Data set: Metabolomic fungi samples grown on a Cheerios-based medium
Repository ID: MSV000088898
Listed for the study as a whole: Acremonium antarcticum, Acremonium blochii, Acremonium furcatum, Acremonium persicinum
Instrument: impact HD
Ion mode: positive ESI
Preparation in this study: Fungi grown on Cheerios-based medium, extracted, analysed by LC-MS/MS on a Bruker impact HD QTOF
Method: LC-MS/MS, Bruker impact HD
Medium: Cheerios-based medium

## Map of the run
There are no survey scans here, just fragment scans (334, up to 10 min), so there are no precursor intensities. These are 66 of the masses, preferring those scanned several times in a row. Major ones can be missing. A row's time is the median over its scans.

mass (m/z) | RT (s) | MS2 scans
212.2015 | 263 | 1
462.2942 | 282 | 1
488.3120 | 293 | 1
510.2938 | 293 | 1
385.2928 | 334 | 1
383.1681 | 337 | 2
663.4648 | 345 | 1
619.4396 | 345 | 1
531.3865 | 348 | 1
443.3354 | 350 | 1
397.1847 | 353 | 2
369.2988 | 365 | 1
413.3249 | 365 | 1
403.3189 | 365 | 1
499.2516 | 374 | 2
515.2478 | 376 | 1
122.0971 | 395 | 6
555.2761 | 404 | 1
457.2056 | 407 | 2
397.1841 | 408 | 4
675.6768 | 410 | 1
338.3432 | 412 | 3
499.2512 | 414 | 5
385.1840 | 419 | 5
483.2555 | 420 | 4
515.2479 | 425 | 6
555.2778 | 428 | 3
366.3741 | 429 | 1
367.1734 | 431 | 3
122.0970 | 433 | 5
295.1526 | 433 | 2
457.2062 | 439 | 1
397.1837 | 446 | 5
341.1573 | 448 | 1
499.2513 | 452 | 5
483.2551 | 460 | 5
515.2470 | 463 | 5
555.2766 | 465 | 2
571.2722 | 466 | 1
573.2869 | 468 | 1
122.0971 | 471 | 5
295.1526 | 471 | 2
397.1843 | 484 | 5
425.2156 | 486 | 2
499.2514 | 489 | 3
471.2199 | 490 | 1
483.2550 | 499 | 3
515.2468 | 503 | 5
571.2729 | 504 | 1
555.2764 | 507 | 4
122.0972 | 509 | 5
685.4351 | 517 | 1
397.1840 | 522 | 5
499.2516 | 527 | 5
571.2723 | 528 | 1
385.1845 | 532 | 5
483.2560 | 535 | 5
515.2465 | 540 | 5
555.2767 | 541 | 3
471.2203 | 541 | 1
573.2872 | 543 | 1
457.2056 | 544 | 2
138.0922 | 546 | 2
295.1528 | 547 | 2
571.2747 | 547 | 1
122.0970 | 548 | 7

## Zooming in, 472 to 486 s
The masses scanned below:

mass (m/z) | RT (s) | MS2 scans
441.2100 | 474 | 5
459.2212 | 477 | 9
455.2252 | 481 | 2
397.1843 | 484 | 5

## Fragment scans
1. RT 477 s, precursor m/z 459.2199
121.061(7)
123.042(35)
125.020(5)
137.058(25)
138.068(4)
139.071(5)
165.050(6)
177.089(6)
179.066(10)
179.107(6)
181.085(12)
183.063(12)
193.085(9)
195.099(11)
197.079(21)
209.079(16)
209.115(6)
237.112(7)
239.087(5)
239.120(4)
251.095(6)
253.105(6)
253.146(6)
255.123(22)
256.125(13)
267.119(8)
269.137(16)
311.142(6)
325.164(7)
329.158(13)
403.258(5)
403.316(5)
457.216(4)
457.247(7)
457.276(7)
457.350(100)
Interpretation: Likely magnesium adduct ion: MgC16H38N3O8Cl+.

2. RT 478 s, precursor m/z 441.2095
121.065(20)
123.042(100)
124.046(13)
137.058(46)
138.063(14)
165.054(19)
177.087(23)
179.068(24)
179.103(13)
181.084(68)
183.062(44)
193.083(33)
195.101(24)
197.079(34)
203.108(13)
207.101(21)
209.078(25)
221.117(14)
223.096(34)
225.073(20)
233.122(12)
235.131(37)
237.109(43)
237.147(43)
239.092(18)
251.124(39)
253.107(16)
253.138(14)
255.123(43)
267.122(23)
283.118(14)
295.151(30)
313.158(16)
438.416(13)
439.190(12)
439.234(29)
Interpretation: C20H34NaO9+; most likely C20H34O9 as [M+Na]+. No structure assigned. A better scan would help confirm this.
Peak assignments:
- 179.103 C9H16NaO2+
- 207.101 C12H15O3+
- 221.117 C13H17O3+
- 223.096 C12H15O4+
- 225.073 C9H14NaO5+
- 239.092 C12H15O5+
- 251.124 C12H20NaO4+ (C8H14O5 lost)
- 253.107 C13H17O5+
- 283.118 C14H19O6+

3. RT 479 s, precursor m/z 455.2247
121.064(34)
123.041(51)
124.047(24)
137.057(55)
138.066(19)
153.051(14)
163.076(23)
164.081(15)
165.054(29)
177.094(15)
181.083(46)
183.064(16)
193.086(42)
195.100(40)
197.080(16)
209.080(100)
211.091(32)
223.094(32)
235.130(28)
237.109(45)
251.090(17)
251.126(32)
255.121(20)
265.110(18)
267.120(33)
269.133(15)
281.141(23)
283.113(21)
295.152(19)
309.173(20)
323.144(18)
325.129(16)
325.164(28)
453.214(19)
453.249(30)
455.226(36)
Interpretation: C21H36NaO9+; most likely C21H36O9 as [M+Na]+. No structure assigned. A better scan would help confirm this.
Peak assignments:
- 153.051 C6H10NaO3+
- 163.076 C10H11O2+
- 251.090 C11H16NaO5+
- 283.113 C12H20NaO6+ (C9H16O3 lost)
- 323.144 C15H24NaO6+ (C6H12O3 lost)
- 455.226 C21H36NaO9+ (precursor)

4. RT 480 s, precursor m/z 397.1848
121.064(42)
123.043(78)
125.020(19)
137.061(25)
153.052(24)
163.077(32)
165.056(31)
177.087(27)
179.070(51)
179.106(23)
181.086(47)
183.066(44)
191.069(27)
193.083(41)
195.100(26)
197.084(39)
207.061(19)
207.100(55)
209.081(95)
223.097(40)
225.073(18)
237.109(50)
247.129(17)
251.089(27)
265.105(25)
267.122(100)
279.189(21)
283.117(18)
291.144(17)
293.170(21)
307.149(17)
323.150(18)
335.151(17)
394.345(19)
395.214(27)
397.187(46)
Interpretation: C18H30NaO8+; most likely C18H30O8 as [M+Na]+. No structure assigned. A better scan would help confirm this.
Peak assignments:
- 125.020 C4H6NaO3+
- 153.052 C6H10NaO3+
- 179.106 C11H15O2+
- 191.069 C11H11O3+
- 207.061 C9H12NaO4+ (C9H18O4 lost)
- 223.097 C12H15O4+
- 225.073 C9H14NaO5+ (C9H16O3 lost)
- 247.129 C13H20NaO3+ (C5H10O5 lost)
- 251.089 C11H16NaO5+ (C7H14O3 lost)
- 265.105 C12H18NaO5+ (C6H12O3 lost)
- 283.117 C14H19O6+
- 291.144 C13H23O7+ (C5H7NaO lost)
- 293.170 C15H26NaO4+ (C3H4O4 lost)
- 307.149 C15H24NaO5+ (C3H6O3 lost)
- 323.150 C17H23O6+

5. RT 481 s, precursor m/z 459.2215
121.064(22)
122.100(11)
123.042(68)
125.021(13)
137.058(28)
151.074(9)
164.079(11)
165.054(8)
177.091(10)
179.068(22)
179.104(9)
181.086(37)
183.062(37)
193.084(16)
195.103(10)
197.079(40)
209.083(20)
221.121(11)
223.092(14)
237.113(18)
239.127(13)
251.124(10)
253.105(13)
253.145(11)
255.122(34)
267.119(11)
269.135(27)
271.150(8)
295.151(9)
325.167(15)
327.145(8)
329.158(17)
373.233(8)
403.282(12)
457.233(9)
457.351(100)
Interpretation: Ion formula probably C20H36NaO10+. This ion alone may not settle the call.
Peak assignments:
- 125.021 C4H6NaO3+
- 179.104 C9H16NaO2+
- 223.092 C10H16NaO4+
- 251.124 C12H20NaO4+
- 253.105 C11H18NaO5+
- 271.150 C12H24NaO5+ (C8H12O5 lost)

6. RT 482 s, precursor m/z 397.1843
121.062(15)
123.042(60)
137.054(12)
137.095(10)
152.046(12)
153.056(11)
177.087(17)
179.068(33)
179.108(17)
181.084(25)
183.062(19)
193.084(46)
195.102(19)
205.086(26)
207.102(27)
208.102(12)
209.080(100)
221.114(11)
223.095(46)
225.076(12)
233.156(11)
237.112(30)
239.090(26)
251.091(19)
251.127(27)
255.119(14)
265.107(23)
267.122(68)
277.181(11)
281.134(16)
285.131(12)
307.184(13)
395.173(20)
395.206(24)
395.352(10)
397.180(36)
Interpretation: Ion formula probably C20H29O8+. A better scan would help confirm this.
Peak assignments:
- 137.095 C9H13O+
- 153.056 C8H9O3+
- 205.086 C12H13O3+ (C8H16O5 lost)
- 207.102 C12H15O3+ (C8H14O5 lost)
- 223.095 C12H15O4+ (C8H14O4 lost)
- 225.076 C11H13O5+ (C9H16O3 lost)
- 239.090 C12H15O5+ (C8H14O3 lost)
- 251.091 C13H15O5+ (C7H14O3 lost)
- 251.127 C14H19O4+ (C6H10O4 lost)
- 265.107 C14H17O5+ (C6H12O3 lost)
- 277.181 C17H25O3+ (C3H4O5 lost)
- 285.131 C14H21O6+ (C6H8O2 lost)
- 397.180 C20H29O8+ (precursor)

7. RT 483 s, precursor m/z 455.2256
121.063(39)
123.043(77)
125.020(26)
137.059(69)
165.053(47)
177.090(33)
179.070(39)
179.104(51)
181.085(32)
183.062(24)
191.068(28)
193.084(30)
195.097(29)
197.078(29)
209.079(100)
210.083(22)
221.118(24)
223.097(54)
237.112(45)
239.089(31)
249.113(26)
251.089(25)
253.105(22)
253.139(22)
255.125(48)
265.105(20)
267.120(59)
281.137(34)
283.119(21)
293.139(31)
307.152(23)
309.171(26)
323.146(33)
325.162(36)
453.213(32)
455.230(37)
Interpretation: C21H36NaO9+; most likely C21H36O9 as [M+Na]+. No structure assigned. A better scan would help confirm this.
Peak assignments:
- 125.020 C4H6NaO3+
- 179.104 C9H16NaO2+
- 191.068 C9H12NaO3+
- 221.118 C13H17O3+
- 223.097 C12H15O4+
- 249.113 C14H17O4+
- 251.089 C11H16NaO5+
- 265.105 C12H18NaO5+ (C9H18O4 lost)
- 307.152 C15H24NaO5+ (C6H12O4 lost)
- 309.171 C17H25O5+
- 323.146 C15H24NaO6+ (C6H12O3 lost)

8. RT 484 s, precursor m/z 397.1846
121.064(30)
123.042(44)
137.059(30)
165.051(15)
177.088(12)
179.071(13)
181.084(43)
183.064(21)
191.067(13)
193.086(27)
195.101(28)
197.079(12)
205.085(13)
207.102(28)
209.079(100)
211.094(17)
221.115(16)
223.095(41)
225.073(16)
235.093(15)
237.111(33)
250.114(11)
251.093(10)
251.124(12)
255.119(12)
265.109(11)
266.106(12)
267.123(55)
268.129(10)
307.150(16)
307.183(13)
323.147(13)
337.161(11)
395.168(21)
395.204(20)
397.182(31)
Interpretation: Ion formula probably C20H29O8+. A better scan would help confirm this.
Peak assignments:
- 205.085 C12H13O3+ (C8H16O5 lost)
- 207.102 C12H15O3+ (C8H14O5 lost)
- 223.095 C12H15O4+ (C8H14O4 lost)
- 251.093 C13H15O5+ (C7H14O3 lost)
- 323.147 C17H23O6+ (C3H6O2 lost)
- 337.161 C18H25O6+ (C2H4O2 lost)
- 397.182 C20H29O8+ (precursor)

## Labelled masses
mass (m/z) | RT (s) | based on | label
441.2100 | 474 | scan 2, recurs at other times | probably C20H34O9 [M+Na]+ (perhaps background, or a peak's tail)
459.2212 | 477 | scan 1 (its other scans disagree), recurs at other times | probably a magnesium adduct ion (perhaps background, or a peak's tail)
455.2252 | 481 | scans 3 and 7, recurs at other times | probably C21H36O9 [M+Na]+ (perhaps background, or a peak's tail)
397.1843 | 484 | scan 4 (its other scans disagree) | probably C18H30O8 [M+Na]+